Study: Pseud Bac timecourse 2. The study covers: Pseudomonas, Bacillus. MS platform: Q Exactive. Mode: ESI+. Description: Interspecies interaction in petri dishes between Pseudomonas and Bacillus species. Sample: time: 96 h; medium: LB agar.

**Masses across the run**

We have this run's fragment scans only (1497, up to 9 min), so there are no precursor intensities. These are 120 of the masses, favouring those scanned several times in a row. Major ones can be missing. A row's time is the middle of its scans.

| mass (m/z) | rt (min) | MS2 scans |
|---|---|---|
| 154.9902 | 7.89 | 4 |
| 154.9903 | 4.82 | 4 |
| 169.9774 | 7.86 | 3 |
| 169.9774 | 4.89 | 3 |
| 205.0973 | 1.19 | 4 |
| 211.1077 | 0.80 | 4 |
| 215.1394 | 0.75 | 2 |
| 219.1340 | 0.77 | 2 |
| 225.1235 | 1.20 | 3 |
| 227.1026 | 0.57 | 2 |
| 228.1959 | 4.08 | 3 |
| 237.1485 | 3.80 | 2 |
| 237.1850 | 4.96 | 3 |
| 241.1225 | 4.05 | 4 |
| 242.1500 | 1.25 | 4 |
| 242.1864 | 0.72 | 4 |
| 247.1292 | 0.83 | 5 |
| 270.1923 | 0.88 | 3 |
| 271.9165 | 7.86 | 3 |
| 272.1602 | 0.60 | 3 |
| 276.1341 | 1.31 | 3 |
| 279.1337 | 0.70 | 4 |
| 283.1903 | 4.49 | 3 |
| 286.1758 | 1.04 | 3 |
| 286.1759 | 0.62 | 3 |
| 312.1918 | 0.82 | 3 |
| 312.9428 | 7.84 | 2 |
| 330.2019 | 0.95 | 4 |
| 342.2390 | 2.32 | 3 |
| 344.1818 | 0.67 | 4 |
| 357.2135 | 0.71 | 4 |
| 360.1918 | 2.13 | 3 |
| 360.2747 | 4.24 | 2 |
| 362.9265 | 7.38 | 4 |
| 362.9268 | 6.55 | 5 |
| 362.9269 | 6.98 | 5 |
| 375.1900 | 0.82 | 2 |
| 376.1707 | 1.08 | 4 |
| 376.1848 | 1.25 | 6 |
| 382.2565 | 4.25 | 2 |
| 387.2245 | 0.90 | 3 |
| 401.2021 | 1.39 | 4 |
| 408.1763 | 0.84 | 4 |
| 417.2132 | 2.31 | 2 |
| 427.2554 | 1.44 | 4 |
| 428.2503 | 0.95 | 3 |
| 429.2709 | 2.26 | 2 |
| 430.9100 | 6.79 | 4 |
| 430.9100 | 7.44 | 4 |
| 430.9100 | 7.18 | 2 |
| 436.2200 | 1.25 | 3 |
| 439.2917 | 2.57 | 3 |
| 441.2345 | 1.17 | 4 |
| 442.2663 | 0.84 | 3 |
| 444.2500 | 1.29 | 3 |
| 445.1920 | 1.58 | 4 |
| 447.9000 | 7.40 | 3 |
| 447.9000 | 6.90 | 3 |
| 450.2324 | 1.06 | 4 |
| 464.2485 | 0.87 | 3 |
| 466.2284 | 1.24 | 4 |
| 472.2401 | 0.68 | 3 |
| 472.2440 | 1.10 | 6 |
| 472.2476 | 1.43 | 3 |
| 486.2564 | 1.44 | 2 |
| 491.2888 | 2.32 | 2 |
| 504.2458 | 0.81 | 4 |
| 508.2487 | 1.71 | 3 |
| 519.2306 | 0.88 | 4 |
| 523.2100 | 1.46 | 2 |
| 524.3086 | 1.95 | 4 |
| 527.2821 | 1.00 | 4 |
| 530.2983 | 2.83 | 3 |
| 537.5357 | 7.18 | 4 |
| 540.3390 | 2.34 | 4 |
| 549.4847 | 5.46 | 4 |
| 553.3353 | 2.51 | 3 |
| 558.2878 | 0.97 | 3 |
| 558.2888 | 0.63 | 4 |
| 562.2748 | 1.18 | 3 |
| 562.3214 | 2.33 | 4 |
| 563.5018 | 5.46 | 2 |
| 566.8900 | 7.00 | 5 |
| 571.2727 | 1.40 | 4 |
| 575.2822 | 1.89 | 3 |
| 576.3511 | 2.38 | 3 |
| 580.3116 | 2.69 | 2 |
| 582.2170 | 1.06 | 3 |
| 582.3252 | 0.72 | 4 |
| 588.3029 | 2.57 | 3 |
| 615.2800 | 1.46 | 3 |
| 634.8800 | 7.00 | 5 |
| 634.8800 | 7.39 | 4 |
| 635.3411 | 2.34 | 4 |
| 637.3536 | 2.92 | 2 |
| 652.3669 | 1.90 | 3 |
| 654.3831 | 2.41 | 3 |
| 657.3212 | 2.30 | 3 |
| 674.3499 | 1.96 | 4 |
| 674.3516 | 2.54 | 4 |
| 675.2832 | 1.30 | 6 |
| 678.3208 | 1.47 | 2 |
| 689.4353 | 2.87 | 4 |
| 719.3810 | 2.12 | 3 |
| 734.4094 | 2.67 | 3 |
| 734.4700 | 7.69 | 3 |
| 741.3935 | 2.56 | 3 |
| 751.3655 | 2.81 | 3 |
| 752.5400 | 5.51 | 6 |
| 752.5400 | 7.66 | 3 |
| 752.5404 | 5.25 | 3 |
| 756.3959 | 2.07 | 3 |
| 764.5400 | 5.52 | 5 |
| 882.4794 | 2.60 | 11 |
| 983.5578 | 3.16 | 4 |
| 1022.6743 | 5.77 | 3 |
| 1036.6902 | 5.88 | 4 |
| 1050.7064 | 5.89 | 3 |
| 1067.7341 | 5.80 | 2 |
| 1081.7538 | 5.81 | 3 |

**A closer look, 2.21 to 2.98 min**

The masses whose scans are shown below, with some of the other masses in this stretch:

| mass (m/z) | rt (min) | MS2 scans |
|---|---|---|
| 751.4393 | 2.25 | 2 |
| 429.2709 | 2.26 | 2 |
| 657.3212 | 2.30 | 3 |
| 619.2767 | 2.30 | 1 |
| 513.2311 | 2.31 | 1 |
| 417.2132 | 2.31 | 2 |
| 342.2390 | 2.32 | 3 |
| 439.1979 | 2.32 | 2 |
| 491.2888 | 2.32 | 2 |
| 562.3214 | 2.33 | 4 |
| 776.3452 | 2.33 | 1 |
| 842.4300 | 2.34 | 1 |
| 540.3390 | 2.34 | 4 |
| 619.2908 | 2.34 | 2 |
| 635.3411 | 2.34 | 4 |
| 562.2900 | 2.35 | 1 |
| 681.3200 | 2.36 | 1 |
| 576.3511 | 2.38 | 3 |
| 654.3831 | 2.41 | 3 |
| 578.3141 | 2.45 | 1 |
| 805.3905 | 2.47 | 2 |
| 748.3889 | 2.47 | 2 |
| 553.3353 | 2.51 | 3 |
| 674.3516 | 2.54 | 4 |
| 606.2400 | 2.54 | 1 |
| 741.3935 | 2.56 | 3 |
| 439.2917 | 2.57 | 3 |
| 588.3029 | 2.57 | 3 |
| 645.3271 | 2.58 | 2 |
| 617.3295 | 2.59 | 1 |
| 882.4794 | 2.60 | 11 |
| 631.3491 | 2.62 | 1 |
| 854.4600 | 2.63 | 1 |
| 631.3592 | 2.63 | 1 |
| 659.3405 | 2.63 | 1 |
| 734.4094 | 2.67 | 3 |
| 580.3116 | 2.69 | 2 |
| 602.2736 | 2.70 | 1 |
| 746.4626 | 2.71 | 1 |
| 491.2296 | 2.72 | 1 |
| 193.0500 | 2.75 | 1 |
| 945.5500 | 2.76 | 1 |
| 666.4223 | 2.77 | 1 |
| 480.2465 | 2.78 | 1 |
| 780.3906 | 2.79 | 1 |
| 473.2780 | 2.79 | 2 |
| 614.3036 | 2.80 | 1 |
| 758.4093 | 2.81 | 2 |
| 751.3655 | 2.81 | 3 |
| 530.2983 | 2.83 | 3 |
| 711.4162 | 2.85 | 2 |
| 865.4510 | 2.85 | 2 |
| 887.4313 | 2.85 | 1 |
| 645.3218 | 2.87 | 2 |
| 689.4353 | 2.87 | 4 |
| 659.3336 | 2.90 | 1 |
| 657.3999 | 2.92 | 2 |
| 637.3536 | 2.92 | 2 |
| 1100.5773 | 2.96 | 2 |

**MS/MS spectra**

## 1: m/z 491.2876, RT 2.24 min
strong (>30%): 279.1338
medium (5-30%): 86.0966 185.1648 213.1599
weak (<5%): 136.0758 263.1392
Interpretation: C25H39N4O6+; most likely C25H38N4O6 as [M+H]+. No structure assigned. Estimated probability 0.99.
Fragment ions: 86.0966 = C5H12N+; 136.0758 = C8H10NO+; 185.1648 = C10H21N2O+; 213.1599 = C11H21N2O2+; 263.1392 = C14H19N2O3+; 279.1338 = C14H19N2O4+
Ranked candidates for C25H38N4O6 [M+H]+: CCC(C)C(NC(=O)C(N)C(C)C)C(=O)N1CCCC1C(=O)NC(Cc1ccc(O)cc1)C(=O)O (in silico), p=5%; CC(C)CC(N)C(=O)NC(C(=O)N1CCCC1C(=O)NC(Cc1ccc(O)cc1)C(=O)O)C(C)C (in silico), p=3%; CCC(C)C(N)C(=O)NC(C(=O)N1CCCC1C(=O)NC(Cc1ccc(O)cc1)C(=O)O)C(C)C (in silico), p=3%; CC(C)CC(NC(=O)C(N)C(C)C)C(=O)N1CCCC1C(=O)NC(Cc1ccc(O)cc1)C(=O)O (in silico), p=3%; something else, p=86%

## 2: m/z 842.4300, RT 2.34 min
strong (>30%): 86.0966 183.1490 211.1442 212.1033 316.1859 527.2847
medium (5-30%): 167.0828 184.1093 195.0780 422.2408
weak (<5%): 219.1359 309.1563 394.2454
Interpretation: Tentative composition C36H60N9O14+. Estimated probability 0.84.
Fragment ions: 86.0966 = C5H12N+; 183.1490 = C10H19N2O+; 211.1442 = C11H19N2O2+; 212.1033 = C9H14N3O3+; 219.1359 = C10H15N6+

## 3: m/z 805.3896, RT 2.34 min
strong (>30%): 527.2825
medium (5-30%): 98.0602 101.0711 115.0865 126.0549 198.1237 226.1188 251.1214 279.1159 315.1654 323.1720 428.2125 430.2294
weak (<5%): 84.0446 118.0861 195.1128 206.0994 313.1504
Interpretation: C37H57N8O10S+; most likely C37H56N8O10S as [M+H]+. No structure assigned. Estimated probability 0.93.
Fragment ions: 84.0446 = C4H6NO+; 98.0602 = C5H8NO+; 101.0711 = C4H9N2O+; 115.0865 = C5H11N2O+; 118.0861 = C5H12NO2+; 126.0549 = C6H8NO2+; 198.1237 = C9H16N3O2+; 226.1188 = C10H16N3O3+
Ranked candidates for C37H56N8O10S [M+H]+: CSCCC(N)C(=O)NC(Cc1ccccc1)C(=O)N1CCCC1C(=O)N1CCCC1C(=O)NC(CCC(N)=O)C(=O)NC(CO)C(=O)NC(C(=O)O)C(C)C (in silico), p=19%; something else, p=81%

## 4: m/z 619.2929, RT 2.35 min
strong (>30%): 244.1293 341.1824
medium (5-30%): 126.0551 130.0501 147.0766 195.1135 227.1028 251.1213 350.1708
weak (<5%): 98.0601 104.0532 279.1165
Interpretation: C29H43N6O7S+; most likely C29H42N6O7S as [M+H]+. No structure assigned. Estimated probability 0.98. Likely class: Polypeptides.
Fragment ions: 98.0601 = C5H8NO+; 104.0532 = C4H10NS+; 126.0551 = C6H8NO2+; 130.0501 = C5H8NO3+; 147.0766 = C5H11N2O3+; 195.1135 = C10H15N2O2+; 227.1028 = C10H15N2O4+; 244.1293 = C10H18N3O4+; 251.1213 = C13H19N2OS+; 341.1824 = C15H25N4O5+; 350.1708 = C17H24N3O5+
Ranked candidates for C29H42N6O7S [M+H]+: CSCCC(N)C(=O)NC(Cc1ccccc1)C(=O)N1CCCC1C(=O)N1CCCC1C(=O)NC(CCC(N)=O)C(=O)O (in silico), p=22%; something else, p=78%

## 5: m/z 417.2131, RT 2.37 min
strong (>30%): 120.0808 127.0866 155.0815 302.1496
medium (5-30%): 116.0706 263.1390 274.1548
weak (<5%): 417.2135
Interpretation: C21H29N4O5+; most likely C21H28N4O5 as [M+H]+. No structure assigned. Estimated probability 0.99. Likely class: Polypeptides.
Fragment ions: 116.0706 = C5H10NO2+; 120.0808 = C8H10N+; 127.0866 = C6H11N2O+; 155.0815 = C7H11N2O2+; 263.1390 = C14H19N2O3+; 274.1548 = C15H20N3O2+; 302.1496 = C16H20N3O3+; 417.2135 = C21H29N4O5+ precursor
Ranked candidates for C21H28N4O5 [M+H]+: NCC(=O)N1CCCC1C(=O)NC(Cc1ccccc1)C(=O)N1CCCC1C(=O)O (in silico), p=21%; something else, p=79%

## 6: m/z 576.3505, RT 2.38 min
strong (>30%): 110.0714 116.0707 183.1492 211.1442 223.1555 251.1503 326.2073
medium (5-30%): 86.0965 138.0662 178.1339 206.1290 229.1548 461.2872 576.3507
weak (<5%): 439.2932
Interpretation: C28H46N7O6+; most likely C28H45N7O6 as [M+H]+. No structure assigned. Estimated probability 0.99. Likely class: Polypeptides.
Fragment ions: 86.0965 = C5H12N+; 110.0714 = C5H8N3+; 116.0707 = C5H10NO2+; 138.0662 = C6H8N3O+; 178.1339 = C10H16N3+; 183.1492 = C10H19N2O+; 206.1290 = C11H16N3O+; 211.1442 = C11H19N2O2+; 223.1555 = C11H19N4O+; 229.1548 = C11H21N2O3+; 251.1503 = C12H19N4O2+; 326.2073 = C16H28N3O4+; 461.2872 = C23H37N6O4+; 576.3507 = C28H46N7O6+ precursor

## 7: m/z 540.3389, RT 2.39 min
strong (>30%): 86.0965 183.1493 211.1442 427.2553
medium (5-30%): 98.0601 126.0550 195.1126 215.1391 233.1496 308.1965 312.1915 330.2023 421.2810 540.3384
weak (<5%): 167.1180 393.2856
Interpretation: C26H46N5O7+; most likely C26H45N5O7 as [M+H]+. No structure assigned. Estimated probability 1.00. Likely class: Polypeptides.
Fragment ions: 86.0965 = C5H12N+; 98.0601 = C5H8NO+; 126.0550 = C6H8NO2+; 167.1180 = C9H15N2O+; 183.1493 = C10H19N2O+; 195.1126 = C10H15N2O2+; 211.1442 = C11H19N2O2+; 215.1391 = C10H19N2O3+; 233.1496 = C10H21N2O4+; 308.1965 = C16H26N3O3+; 312.1915 = C15H26N3O4+; 330.2023 = C15H28N3O5+; 421.2810 = C22H37N4O4+; 427.2553 = C20H35N4O6+; 540.3384 = C26H46N5O7+ precursor
Ranked candidates for C26H45N5O7 [M+H]+: CCC(C)C(N)C(=O)N1CCCC1C(=O)N1CCCC1C(=O)NC(CC(C)C)C(=O)NC(C(=O)O)C(C)O, p=46%; CCC(C)C(N)C(=O)N1CCCC1C(=O)N1CCCC1C(=O)NC(C(=O)NC(C(=O)O)C(C)O)C(C)CC (in silico), p=4%; CC(C)CC(N)C(=O)N1CCCC1C(=O)N1CCCC1C(=O)NC(CC(C)C)C(=O)NC(C(=O)O)C(C)O (in silico), p=3%; something else, p=47%

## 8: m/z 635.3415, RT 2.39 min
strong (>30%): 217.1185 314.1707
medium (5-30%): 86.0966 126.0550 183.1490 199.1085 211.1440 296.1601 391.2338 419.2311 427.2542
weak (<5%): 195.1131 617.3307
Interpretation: C30H47N6O9+; most likely C30H46N6O9 as [M+H]+. No structure assigned. Estimated probability 0.94. Likely class: Polypeptides.
Fragment ions: 86.0966 = C5H12N+; 126.0550 = C6H8NO2+; 183.1490 = C10H19N2O+; 195.1131 = C10H15N2O2+; 199.1085 = C9H15N2O3+; 211.1440 = C11H19N2O2+; 217.1185 = C9H17N2O4+; 296.1601 = C14H22N3O4+; 314.1707 = C14H24N3O5+; 427.2542 = C20H35N4O6+; 617.3307 = C30H45N6O8+ loss of H2O
Ranked candidates for C30H46N6O9 [M+H]+: CC(C)CC(NC(=O)C1CCCN1C(=O)C1CCC(=O)N1)C(=O)N1CCCC1C(=O)N1CCCC1C(=O)NC(C(=O)O)C(C)O (in silico), p=13%; CCC(C)C(NC(=O)C1CCCN1C(=O)C1CCC(=O)N1)C(=O)N1CCCC1C(=O)N1CCCC1C(=O)NC(C(=O)O)C(C)O (in silico), p=3%; something else, p=84%

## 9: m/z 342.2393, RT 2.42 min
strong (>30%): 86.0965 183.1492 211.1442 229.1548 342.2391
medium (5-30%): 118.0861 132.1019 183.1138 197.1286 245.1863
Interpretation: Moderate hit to diprotin A, CCC(C)C(N)C(=O)N1CCCC1C(=O)NC(C(=O)O)C(C)CC; C17H31N3O4 as [M+H]+. The formula is firmer than the structure. Belongs to Organic acids and derivatives > Carboxylic acids and derivatives.
Fragment ions: 86.0965 = C5H12N+; 132.1019 = C6H14NO2+; 183.1492 = C10H19N2O+; 211.1442 = C11H19N2O2+; 229.1548 = C11H21N2O3+; 342.2391 = C17H32N3O4+ precursor

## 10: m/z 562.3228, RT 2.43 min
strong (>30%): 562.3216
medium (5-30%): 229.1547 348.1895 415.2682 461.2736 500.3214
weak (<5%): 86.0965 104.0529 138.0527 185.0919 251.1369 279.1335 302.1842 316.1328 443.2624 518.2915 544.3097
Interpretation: Appears at about the same time as scan 7, and the two masses fit one molecule, C26H45N5O7, as [M+H]+ there and [M+Na]+ here. [M+Na]+ of C26H45N5O7; a weak lead is CCC(C)C(N)C(=O)N1CCCC1C(=O)N1CCCC1C(=O)NC(CC(C)C)C(=O)NC(C(=O)O)C(C)O or something close to it. Estimated probability 0.52. Likely class: Polypeptides.
Fragment ions: 86.0965 = C5H12N+; 138.0527 = C5H9NNaO2+; 185.0919 = C8H13N2O3+; 229.1547 = C11H21N2O3+; 251.1369 = C11H20N2NaO3+; 279.1335 = C14H19N2O4+; 302.1842 = C15H25N3NaO2+; 348.1895 = C16H27N3NaO4+; 443.2624 = C22H36N4NaO4+; 461.2736 = C22H38N4NaO5+; 500.3214 = C25H43N5NaO4+ loss of CH2O3; 544.3097 = C26H43N5NaO6+ loss of H2O; 562.3216 = C26H45N5NaO7+ precursor
Ranked candidates for C26H45N5O7 [M+Na]+: CCC(C)C(N)C(=O)N1CCCC1C(=O)N1CCCC1C(=O)NC(CC(C)C)C(=O)NC(C(=O)O)C(C)O, p=26%; CCC(C)C(N)C(=O)N1CCCC1C(=O)N1CCCC1C(=O)NC(C(=O)NC(C(=O)O)C(C)O)C(C)CC (in silico), p=5%; CC(C)CC(N)C(=O)N1CCCC1C(=O)N1CCCC1C(=O)NC(CC(C)C)C(=O)NC(C(=O)O)C(C)O (in silico), p=3%; CCC(C)C(NC(=O)C1CCCN1C(=O)C1CCCN1C(=O)C(N)CC(C)C)C(=O)NC(C(=O)O)C(C)O (in silico), p=3%; something else, p=63%

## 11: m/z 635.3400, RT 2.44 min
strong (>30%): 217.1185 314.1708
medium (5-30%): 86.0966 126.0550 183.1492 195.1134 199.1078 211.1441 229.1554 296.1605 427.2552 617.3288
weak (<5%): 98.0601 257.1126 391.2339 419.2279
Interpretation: C30H47N6O9+; most likely C30H46N6O9 as [M+H]+. No structure assigned. Estimated probability 0.94. Likely class: Polypeptides.
Fragment ions: 86.0966 = C5H12N+; 98.0601 = C5H8NO+; 126.0550 = C6H8NO2+; 183.1492 = C10H19N2O+; 195.1134 = C10H15N2O2+; 199.1078 = C9H15N2O3+; 211.1441 = C11H19N2O2+; 217.1185 = C9H17N2O4+; 229.1554 = C11H21N2O3+; 257.1126 = C11H17N2O5+; 296.1605 = C14H22N3O4+; 314.1708 = C14H24N3O5+; 427.2552 = C20H35N4O6+; 617.3288 = C30H45N6O8+ loss of H2O
Ranked candidates for C30H46N6O9 [M+H]+: CC(C)CC(NC(=O)C1CCCN1C(=O)C1CCC(=O)N1)C(=O)N1CCCC1C(=O)N1CCCC1C(=O)NC(C(=O)O)C(C)O (in silico), p=13%; CCC(C)C(NC(=O)C1CCCN1C(=O)C1CCC(=O)N1)C(=O)N1CCCC1C(=O)N1CCCC1C(=O)NC(C(=O)O)C(C)O (in silico), p=3%; something else, p=84%

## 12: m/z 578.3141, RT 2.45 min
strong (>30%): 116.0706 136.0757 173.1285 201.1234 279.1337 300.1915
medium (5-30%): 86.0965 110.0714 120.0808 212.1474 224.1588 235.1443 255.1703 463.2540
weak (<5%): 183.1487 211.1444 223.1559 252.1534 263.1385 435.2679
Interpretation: Fragments with one fitting formula: 173.1285 C8H17N2O2+, 136.0757 C8H10NO+, 120.0808 C8H10N+, 116.0706 C5H10NO2+, 110.0714 C5H8N3+, 86.0965 C5H12N+. Formula: undetermined. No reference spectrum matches.

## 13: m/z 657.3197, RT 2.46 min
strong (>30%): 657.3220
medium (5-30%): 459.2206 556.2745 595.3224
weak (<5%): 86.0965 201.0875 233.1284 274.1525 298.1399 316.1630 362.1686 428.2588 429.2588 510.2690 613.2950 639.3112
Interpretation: Appears at about the same time as scan 8, and the two masses fit one molecule, C30H46N6O9, as [M+H]+ there and [M+Na]+ here. That would make the ion C30H46N6NaO9+.
Fragment ions: 86.0965 = C5H12N+; 233.1284 = C13H17N2O2+; 274.1525 = C13H21N3NaO2+; 298.1399 = C13H20N3O5+; 556.2745 = C26H39N5NaO7+; 595.3224 = C29H44N6NaO6+ loss of CH2O3; 613.2950 = C28H42N6NaO8+ loss of C2H4O; 639.3112 = C30H44N6NaO8+ loss of H2O; 657.3220 = C30H46N6NaO9+ precursor
Ranked candidates for C30H46N6O9 [M+Na]+: CC(C)CC(NC(=O)C1CCCN1C(=O)C1CCC(=O)N1)C(=O)N1CCCC1C(=O)N1CCCC1C(=O)NC(C(=O)O)C(C)O (in silico), p=13%; CCC(C)C(NC(=O)C1CCCN1C(=O)C1CCC(=O)N1)C(=O)N1CCCC1C(=O)N1CCCC1C(=O)NC(C(=O)O)C(C)O (in silico), p=7%; something else, p=80%

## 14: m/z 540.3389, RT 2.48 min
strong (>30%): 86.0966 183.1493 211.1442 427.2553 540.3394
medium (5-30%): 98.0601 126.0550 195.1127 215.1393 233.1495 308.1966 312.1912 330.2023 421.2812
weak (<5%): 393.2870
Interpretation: Comes out with scan 10, and the two masses fit one molecule, C26H45N5O7, as [M+Na]+ there and [M+H]+ here. So this ion is probably C26H46N5O7+.
Fragment ions: 86.0966 = C5H12N+; 98.0601 = C5H8NO+; 126.0550 = C6H8NO2+; 183.1493 = C10H19N2O+; 195.1127 = C10H15N2O2+; 211.1442 = C11H19N2O2+; 215.1393 = C10H19N2O3+; 233.1495 = C10H21N2O4+; 308.1966 = C16H26N3O3+; 312.1912 = C15H26N3O4+; 330.2023 = C15H28N3O5+; 393.2870 = C21H37N4O3+; 421.2812 = C22H37N4O4+; 427.2553 = C20H35N4O6+; 540.3394 = C26H46N5O7+ precursor
Ranked candidates for C26H45N5O7 [M+H]+: CCC(C)C(N)C(=O)N1CCCC1C(=O)N1CCCC1C(=O)NC(CC(C)C)C(=O)NC(C(=O)O)C(C)O, p=46%; CCC(C)C(N)C(=O)N1CCCC1C(=O)N1CCCC1C(=O)NC(C(=O)NC(C(=O)O)C(C)O)C(C)CC (in silico), p=4%; CC(C)CC(N)C(=O)N1CCCC1C(=O)N1CCCC1C(=O)NC(CC(C)C)C(=O)NC(C(=O)O)C(C)O (in silico), p=3%; something else, p=47%

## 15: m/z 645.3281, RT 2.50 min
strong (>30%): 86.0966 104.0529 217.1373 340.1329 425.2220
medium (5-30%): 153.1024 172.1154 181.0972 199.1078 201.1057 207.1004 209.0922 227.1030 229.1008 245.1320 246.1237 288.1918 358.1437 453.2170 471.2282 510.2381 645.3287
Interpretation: C28H49N6O9S+; most likely C28H48N6O9S as [M+H]+. No structure assigned. Estimated probability 0.94. Likely class: Polypeptides.
Fragment ions: 86.0966 = C5H12N+; 104.0529 = C4H10NS+; 153.1024 = C8H13N2O+; 172.1154 = C9H18NS+; 181.0972 = C9H13N2O2+; 199.1078 = C9H15N2O3+; 201.1057 = C9H17N2OS+; 207.1004 = C10H13N3O2+•; 209.0922 = C10H13N2O3+; 217.1373 = C10H21N2OS+; 227.1030 = C10H15N2O4+; 246.1237 = C13H16N3O2+; 288.1918 = C13H26N3O4+; 358.1437 = C15H24N3O5S+; 471.2282 = C21H35N4O6S+; 510.2381 = C23H36N5O6S+; 645.3287 = C28H49N6O9S+ precursor

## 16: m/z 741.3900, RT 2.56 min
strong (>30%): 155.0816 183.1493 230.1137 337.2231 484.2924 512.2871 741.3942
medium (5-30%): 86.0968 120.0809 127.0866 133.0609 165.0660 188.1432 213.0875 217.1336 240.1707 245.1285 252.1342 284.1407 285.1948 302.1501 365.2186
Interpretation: C36H53N8O9+; most likely C36H52N8O9 as [M+H]+. No structure assigned. Estimated probability 0.97.
Fragment ions: 86.0968 = C5H12N+; 120.0809 = C8H10N+; 127.0866 = C6H11N2O+; 133.0609 = C4H9N2O3+; 155.0816 = C7H11N2O2+; 165.0660 = C8H9N2O2+; 183.1493 = C10H19N2O+; 188.1432 = C13H18N+; 217.1336 = C13H17N2O+; 230.1137 = C9H16N3O4+; 240.1707 = C12H22N3O2+; 245.1285 = C14H17N2O2+; 252.1342 = C12H18N3O3+; 302.1501 = C16H20N3O3+; 741.3942 = C36H53N8O9+ precursor
Ranked candidates for C36H52N8O9 [M+H]+: CCC(C)C(NC(=O)C1CCCN1C(=O)CNC(=O)C1CCCN1C(=O)C(N)Cc1ccccc1)C(=O)N1CCCC1C(=O)NC(CC(N)=O)C(=O)O, p=48%; something else, p=52%

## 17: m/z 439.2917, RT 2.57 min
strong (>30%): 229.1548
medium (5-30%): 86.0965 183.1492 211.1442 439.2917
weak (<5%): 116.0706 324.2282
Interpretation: C22H39N4O5+; most likely C22H38N4O5 as [M+H]+. No structure assigned. Estimated probability 0.94. Likely class: Polypeptides.
Fragment ions: 86.0965 = C5H12N+; 116.0706 = C5H10NO2+; 183.1492 = C10H19N2O+; 211.1442 = C11H19N2O2+; 229.1548 = C11H21N2O3+; 324.2282 = C17H30N3O3+; 439.2917 = C22H39N4O5+ precursor
Ranked candidates for C22H38N4O5 [M+H]+: CC(C)CC(N)C(=O)N1CCCC1C(=O)N1CCCC1C(=O)NC(CC(C)C)C(=O)O, p=13%; CCC(C)C(N)C(=O)N1CCCC1C(=O)N1CCCC1C(=O)NC(CC(C)C)C(=O)O (in silico), p=6%; CCC(C)C(N)C(=O)N1CCCC1C(=O)N1CCCC1C(=O)NC(C(=O)O)C(C)CC (in silico), p=5%; CCC(C)C(NC(=O)C1CCCN1C(=O)C1CCCN1C(=O)C(N)CC(C)C)C(=O)O (in silico), p=4%; something else, p=72%

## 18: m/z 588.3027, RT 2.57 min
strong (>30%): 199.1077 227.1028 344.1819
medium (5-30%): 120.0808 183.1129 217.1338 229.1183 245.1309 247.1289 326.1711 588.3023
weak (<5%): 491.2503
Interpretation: C29H42N5O8+; most likely C29H41N5O8 as [M+H]+. No structure assigned. Estimated probability 0.99. Likely class: Polypeptides.
Fragment ions: 120.0808 = C8H10N+; 183.1129 = C9H15N2O2+; 199.1077 = C9H15N2O3+; 217.1338 = C13H17N2O+; 227.1028 = C10H15N2O4+; 229.1183 = C10H17N2O4+; 247.1289 = C10H19N2O5+; 326.1711 = C15H24N3O5+; 344.1819 = C15H26N3O6+; 491.2503 = C24H35N4O7+ loss of C5H7NO; 588.3023 = C29H42N5O8+ precursor
Ranked candidates for C29H41N5O8 [M+H]+: CC(C)C(NC(=O)C(CCC(=O)O)NC(=O)C1CCCN1C(=O)C(Cc1ccccc1)NC(=O)C1CCCN1)C(=O)O (in silico), p=18%; CC(C)C(NC(=O)C(CCC(=O)O)NC(=O)C1CCCN1C(=O)C1CCCN1C(=O)C(N)Cc1ccccc1)C(=O)O (in silico), p=3%; something else, p=79%

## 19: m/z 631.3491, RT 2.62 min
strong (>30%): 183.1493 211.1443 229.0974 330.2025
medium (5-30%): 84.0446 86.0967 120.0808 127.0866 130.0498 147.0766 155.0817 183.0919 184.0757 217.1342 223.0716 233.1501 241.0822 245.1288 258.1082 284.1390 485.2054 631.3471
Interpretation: Fragments with one fitting formula: 155.0817 C7H11N2O2+, 147.0766 C5H11N2O3+, 130.0498 C5H8NO3+, 127.0866 C6H11N2O+, 120.0808 C8H10N+, 86.0967 C5H12N+, 84.0446 C4H6NO+. Formula: undetermined. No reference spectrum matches.

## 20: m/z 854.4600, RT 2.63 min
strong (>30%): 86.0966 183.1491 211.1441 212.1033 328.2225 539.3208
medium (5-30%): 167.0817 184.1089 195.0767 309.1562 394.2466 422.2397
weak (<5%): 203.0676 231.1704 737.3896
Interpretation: C38H64N9O13+; most likely C38H63N9O13 as [M+H]+. No structure assigned. Estimated probability 0.89.
Fragment ions: 86.0966 = C5H12N+; 167.0817 = C8H11N2O2+; 183.1491 = C10H19N2O+; 184.1089 = C8H14N3O2+; 195.0767 = C9H11N2O3+; 203.0676 = C8H7N6O+; 211.1441 = C11H19N2O2+; 212.1033 = C9H14N3O3+; 231.1704 = C11H23N2O3+; 328.2225 = C16H30N3O4+

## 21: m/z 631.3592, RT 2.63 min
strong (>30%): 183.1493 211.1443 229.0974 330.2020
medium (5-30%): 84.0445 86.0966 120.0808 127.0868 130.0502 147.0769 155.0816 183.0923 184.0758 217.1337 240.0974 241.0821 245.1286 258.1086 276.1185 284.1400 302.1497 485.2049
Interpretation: Fragments with one fitting formula: 155.0816 C7H11N2O2+, 147.0769 C5H11N2O3+, 130.0502 C5H8NO3+, 127.0868 C6H11N2O+, 120.0808 C8H10N+, 86.0966 C5H12N+, 84.0445 C4H6NO+. Formula: undetermined. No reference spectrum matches.

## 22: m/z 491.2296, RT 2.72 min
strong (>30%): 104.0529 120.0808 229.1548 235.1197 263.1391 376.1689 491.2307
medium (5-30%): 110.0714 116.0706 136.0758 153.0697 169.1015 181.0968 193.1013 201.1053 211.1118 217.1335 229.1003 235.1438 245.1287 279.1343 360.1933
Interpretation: Fragments with one fitting formula: 169.1015 C13H13+, 136.0758 C8H10NO+, 120.0808 C8H10N+, 116.0706 C5H10NO2+, 110.0714 C5H8N3+. Formula: undetermined. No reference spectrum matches.

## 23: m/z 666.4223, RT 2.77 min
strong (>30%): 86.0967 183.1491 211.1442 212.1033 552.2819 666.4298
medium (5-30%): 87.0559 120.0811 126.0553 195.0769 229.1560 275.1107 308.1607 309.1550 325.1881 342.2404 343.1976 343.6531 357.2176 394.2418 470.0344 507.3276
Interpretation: Fragments with one fitting formula: 126.0553 C6H8NO2+, 120.0811 C8H10N+, 87.0559 C3H7N2O+, 86.0967 C5H12N+. Formula: undetermined. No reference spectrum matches.

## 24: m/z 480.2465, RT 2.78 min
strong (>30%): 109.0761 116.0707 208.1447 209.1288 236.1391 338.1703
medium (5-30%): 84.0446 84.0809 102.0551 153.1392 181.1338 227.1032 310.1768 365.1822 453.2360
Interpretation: Tentative composition C25H35N3NaO5+. This ion alone may not settle the call. Estimated probability 0.72.
Fragment ions: 84.0446 = C4H6NO+; 84.0809 = C5H10N+; 102.0551 = C4H8NO2+; 109.0761 = C6H9N2+; 116.0707 = C5H10NO2+; 153.1392 = C9H17N2+; 181.1338 = C10H17N2O+; 208.1447 = C11H18N3O+; 209.1288 = C11H17N2O2+; 227.1032 = C10H15N2O4+; 236.1391 = C12H18N3O2+; 338.1703 = C16H24N3O5+; 453.2360 = C24H34N2NaO5+ loss of HCN

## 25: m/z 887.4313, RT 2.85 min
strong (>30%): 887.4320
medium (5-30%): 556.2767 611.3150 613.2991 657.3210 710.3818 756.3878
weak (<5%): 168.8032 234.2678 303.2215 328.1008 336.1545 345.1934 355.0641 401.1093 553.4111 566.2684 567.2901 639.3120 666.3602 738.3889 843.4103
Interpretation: Tentative composition C42H63N8O11S+. This ion alone may not settle the call. Estimated probability 0.70.
Fragment ions: 303.2215 = C14H31N4OS+; 566.2684 = C31H40N3O5S+; 843.4103 = C40H59N8O10S+ loss of C2H4O; 887.4320 = C42H63N8O11S+ precursor

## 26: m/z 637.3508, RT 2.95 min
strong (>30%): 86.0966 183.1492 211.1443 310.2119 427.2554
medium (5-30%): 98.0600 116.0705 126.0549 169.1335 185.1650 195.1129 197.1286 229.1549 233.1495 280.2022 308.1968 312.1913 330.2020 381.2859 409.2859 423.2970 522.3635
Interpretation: Fragments with one fitting formula: 169.1335 C9H17N2O+, 126.0549 C6H8NO2+, 116.0705 C5H10NO2+, 98.0600 C5H8NO+, 86.0966 C5H12N+. Formula: undetermined. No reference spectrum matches.

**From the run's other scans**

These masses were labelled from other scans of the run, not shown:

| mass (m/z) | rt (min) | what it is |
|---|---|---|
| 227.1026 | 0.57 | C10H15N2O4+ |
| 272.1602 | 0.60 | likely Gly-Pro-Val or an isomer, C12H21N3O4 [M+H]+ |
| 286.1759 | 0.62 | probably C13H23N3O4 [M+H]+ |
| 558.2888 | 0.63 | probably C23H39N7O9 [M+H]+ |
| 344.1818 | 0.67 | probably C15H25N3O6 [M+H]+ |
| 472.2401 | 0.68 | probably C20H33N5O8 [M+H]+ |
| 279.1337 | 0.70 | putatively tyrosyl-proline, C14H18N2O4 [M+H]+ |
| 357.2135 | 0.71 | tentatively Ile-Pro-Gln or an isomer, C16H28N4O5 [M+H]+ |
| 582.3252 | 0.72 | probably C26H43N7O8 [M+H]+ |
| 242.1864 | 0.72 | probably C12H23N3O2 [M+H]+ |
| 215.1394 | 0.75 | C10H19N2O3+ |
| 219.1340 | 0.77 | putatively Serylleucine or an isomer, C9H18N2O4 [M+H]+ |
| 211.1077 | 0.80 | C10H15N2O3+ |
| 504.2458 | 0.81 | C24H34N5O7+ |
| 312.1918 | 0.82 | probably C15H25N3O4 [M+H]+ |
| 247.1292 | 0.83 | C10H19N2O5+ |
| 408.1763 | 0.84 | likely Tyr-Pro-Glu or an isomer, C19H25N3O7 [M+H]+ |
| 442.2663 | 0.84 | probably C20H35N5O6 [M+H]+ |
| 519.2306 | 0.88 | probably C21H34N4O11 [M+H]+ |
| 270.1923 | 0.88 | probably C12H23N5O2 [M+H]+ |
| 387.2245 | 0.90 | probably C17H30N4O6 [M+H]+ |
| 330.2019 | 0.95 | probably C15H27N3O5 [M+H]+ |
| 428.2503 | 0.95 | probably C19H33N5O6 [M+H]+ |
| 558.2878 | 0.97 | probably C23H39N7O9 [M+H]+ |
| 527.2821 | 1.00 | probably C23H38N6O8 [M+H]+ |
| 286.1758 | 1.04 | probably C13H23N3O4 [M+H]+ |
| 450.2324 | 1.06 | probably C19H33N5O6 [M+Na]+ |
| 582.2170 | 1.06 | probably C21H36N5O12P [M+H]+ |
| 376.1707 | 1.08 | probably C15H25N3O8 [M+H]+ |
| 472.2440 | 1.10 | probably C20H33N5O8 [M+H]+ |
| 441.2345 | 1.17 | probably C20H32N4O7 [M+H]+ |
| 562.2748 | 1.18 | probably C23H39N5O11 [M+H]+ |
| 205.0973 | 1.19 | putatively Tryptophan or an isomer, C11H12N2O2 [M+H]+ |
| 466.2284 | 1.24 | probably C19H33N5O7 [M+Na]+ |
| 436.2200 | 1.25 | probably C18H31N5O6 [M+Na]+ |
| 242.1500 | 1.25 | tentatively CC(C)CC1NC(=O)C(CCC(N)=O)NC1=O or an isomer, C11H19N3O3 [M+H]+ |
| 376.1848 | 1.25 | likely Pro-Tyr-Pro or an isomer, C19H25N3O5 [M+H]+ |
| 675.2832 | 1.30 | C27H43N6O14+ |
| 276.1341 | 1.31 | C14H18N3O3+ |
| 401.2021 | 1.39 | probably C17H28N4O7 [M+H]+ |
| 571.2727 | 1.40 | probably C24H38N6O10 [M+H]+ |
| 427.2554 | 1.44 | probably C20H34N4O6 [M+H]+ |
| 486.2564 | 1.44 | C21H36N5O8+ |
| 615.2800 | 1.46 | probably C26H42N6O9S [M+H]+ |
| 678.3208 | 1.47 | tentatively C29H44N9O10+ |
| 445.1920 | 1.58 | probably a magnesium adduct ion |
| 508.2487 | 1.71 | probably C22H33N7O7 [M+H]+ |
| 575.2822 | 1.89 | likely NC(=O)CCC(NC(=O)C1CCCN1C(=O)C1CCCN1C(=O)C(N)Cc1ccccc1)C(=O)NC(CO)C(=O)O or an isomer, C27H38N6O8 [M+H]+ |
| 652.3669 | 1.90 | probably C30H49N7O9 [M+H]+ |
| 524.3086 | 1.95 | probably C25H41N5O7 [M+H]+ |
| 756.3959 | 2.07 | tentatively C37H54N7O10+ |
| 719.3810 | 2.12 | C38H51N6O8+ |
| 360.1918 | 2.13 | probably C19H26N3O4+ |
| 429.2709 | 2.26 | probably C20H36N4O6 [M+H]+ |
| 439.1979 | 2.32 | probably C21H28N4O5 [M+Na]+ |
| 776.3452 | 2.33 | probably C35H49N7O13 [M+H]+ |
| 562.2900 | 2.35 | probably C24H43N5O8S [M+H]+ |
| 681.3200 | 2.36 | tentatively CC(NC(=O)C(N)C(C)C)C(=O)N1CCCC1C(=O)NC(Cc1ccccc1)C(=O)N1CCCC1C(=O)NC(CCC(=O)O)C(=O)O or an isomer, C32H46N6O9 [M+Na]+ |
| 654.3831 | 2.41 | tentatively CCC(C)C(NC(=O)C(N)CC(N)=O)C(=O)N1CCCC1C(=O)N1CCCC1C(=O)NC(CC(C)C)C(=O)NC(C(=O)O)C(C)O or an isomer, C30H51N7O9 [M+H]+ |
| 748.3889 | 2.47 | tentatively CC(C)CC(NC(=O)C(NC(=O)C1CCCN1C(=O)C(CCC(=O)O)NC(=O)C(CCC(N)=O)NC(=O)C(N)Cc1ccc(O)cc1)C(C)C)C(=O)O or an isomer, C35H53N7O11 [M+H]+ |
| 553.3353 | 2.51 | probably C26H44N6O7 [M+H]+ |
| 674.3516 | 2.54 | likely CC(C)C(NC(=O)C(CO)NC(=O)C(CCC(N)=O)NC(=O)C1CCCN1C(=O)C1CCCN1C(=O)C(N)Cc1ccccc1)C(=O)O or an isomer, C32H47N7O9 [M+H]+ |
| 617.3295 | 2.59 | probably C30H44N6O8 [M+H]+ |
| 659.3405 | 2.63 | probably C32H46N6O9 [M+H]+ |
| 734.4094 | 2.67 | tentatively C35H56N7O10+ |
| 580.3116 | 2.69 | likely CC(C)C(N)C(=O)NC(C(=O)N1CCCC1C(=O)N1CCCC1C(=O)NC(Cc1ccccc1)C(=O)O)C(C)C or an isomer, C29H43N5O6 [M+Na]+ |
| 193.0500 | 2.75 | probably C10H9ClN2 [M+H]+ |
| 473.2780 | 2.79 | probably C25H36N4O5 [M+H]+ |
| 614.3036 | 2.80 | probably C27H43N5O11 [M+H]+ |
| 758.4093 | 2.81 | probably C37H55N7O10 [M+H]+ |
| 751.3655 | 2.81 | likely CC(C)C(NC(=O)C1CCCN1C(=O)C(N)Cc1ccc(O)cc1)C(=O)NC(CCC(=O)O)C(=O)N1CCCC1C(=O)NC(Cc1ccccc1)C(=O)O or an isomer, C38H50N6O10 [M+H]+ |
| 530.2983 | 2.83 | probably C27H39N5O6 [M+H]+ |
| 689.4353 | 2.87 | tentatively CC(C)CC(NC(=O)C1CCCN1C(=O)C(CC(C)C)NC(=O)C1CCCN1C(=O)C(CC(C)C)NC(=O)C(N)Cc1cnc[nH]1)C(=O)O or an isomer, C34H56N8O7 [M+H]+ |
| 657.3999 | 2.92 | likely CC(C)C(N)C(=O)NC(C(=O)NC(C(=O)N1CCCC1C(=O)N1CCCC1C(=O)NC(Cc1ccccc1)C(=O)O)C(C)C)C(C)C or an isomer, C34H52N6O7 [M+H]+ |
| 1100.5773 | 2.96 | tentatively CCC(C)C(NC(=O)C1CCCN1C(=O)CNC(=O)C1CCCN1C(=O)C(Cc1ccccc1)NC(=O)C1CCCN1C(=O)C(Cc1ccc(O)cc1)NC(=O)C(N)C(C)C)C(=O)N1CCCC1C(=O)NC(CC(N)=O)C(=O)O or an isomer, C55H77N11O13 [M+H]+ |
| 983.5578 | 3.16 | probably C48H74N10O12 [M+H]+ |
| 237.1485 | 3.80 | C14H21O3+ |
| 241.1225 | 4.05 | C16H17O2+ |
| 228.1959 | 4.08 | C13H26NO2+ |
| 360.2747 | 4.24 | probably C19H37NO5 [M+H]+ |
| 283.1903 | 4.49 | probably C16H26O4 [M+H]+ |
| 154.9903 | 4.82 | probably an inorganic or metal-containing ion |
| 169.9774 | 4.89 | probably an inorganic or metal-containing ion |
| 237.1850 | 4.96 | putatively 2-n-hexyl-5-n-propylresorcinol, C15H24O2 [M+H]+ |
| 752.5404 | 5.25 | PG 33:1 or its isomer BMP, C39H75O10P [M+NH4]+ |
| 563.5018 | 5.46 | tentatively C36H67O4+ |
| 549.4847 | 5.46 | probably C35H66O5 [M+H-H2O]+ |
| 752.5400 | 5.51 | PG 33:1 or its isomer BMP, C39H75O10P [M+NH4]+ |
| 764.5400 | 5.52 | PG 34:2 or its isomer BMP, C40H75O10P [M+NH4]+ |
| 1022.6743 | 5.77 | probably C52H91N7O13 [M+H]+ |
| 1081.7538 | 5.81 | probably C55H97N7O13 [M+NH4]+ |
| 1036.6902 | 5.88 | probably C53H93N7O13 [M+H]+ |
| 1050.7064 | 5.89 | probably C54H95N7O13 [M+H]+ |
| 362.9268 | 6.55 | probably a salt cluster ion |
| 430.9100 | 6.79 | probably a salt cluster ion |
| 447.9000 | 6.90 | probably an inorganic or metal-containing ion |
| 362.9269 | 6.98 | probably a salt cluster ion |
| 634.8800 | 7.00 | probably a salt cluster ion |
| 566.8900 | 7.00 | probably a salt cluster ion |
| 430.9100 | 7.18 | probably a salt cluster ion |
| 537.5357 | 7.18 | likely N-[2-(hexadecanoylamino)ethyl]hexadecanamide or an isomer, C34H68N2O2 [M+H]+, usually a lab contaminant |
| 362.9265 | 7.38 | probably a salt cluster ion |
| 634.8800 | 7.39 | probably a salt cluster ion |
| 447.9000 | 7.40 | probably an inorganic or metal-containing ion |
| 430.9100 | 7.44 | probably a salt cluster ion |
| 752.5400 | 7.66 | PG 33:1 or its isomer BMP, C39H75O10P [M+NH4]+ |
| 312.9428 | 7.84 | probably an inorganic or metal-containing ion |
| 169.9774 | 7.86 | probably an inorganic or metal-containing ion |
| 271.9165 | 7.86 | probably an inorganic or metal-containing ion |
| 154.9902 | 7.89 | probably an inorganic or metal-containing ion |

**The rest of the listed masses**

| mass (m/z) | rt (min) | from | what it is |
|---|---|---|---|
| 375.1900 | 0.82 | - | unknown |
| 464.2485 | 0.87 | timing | probably [M+Na]+ of the molecule that gives 442.2663 (C20H35N5O6) |
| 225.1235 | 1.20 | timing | probably [M+H-NH3]+ of the molecule that gives 242.1500 (tentatively CC(C)CC1NC(=O)C(CCC(N)=O)NC1=O or an isomer) |
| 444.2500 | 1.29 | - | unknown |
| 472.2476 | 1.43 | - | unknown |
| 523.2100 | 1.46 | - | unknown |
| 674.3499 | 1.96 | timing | probably [M+Na]+ of the molecule that gives 652.3669 (C30H49N7O9) |
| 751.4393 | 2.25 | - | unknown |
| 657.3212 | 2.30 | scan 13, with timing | probably [M+Na]+ of the molecule that gives 635.3411 (C30H46N6O9) |
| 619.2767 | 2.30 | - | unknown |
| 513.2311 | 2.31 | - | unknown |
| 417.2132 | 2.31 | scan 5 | probably C21H28N4O5 [M+H]+ |
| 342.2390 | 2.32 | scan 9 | tentatively diprotin A or an isomer, C17H31N3O4 [M+H]+ |
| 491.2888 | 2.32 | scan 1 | probably C25H38N4O6 [M+H]+ |
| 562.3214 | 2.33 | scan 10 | tentatively CCC(C)C(N)C(=O)N1CCCC1C(=O)N1CCCC1C(=O)NC(CC(C)C)C(=O)NC(C(=O)O)C(C)O or an isomer, C26H45N5O7 [M+Na]+ |
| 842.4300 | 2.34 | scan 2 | tentatively C36H60N9O14+ |
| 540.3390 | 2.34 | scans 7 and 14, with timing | probably [M+H]+ of the molecule that gives 562.3214 (C26H45N5O7) |
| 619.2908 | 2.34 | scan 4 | probably C29H42N6O7S [M+H]+ |
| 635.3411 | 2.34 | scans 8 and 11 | probably C30H46N6O9 [M+H]+ |
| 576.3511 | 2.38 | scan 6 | probably C28H45N7O6 [M+H]+ |
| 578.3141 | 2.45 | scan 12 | unknown |
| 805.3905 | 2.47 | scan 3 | probably C37H56N8O10S [M+H]+ |
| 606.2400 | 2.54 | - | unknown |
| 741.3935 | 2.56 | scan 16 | probably C36H52N8O9 [M+H]+ |
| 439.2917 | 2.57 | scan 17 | probably C22H38N4O5 [M+H]+ |
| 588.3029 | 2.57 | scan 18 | probably C29H41N5O8 [M+H]+ |
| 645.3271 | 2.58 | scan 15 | probably C28H48N6O9S [M+H]+ |
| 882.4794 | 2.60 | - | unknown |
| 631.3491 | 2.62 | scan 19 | unknown |
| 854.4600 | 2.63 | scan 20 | probably C38H63N9O13 [M+H]+ |
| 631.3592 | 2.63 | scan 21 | unknown |
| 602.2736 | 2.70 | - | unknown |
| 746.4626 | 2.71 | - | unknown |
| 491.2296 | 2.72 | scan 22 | unknown |
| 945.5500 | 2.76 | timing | probably [2M+H]+ of the molecule that gives 473.2780 (C25H36N4O5) |
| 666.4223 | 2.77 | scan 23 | unknown |
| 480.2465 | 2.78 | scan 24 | tentatively C25H35N3NaO5+ |
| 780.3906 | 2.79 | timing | probably [M+Na]+ of the molecule that gives 758.4093 (C37H55N7O10) |
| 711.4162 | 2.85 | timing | probably [M+Na]+ of the molecule that gives 689.4353 (C34H56N8O7) |
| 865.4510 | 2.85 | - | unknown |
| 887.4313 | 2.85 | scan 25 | tentatively C42H63N8O11S+ |
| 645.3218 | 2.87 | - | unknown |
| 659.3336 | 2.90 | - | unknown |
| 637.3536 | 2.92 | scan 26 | unknown |
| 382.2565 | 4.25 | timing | probably [M+Na]+ of the molecule that gives 360.2747 (C19H37NO5) |
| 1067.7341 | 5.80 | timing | probably [M+NH4]+ of the molecule that gives 1050.7064 (C54H95N7O13) |
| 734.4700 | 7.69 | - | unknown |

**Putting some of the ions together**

- At 0.84 min, 2 masses probably come from one molecule, C20H35N5O6: 442.2663 [M+H]+ and 464.2485 [M+Na]+.
- At 1.25 min, 2 masses probably come from one molecule, tentatively CC(C)CC1NC(=O)C(CCC(N)=O)NC1=O or an isomer (C11H19N3O3): 242.1500 [M+H]+ and 225.1235 [M+H-NH3]+.
- At 1.90 min, 2 masses probably come from one molecule, C30H49N7O9: 652.3669 [M+H]+ and 674.3499 [M+Na]+.
- At 2.33 min, 2 masses probably come from one molecule, tentatively CCC(C)C(N)C(=O)N1CCCC1C(=O)N1CCCC1C(=O)NC(CC(C)C)C(=O)NC(C(=O)O)C(C)O or an isomer (C26H45N5O7): 562.3214 [M+Na]+ and 540.3390 [M+H]+.
- At 2.34 min, 2 masses probably come from one molecule, C30H46N6O9: 635.3411 [M+H]+ and 657.3212 [M+Na]+.
- At 2.79 min, 2 masses probably come from one molecule, C25H36N4O5: 473.2780 [M+H]+ and 945.5500 [2M+H]+.
- At 2.81 min, 2 masses probably come from one molecule, C37H55N7O10: 758.4093 [M+H]+ and 780.3906 [M+Na]+.
- At 2.87 min, 2 masses probably come from one molecule, tentatively CC(C)CC(NC(=O)C1CCCN1C(=O)C(CC(C)C)NC(=O)C1CCCN1C(=O)C(CC(C)C)NC(=O)C(N)Cc1cnc[nH]1)C(=O)O or an isomer (C34H56N8O7): 689.4353 [M+H]+ and 711.4162 [M+Na]+.
- At 4.24 min, 2 masses probably come from one molecule, C19H37NO5: 360.2747 [M+H]+ and 382.2565 [M+Na]+.
- At 5.89 min, 2 masses probably come from one molecule, C54H95N7O13: 1050.7064 [M+H]+ and 1067.7341 [M+NH4]+.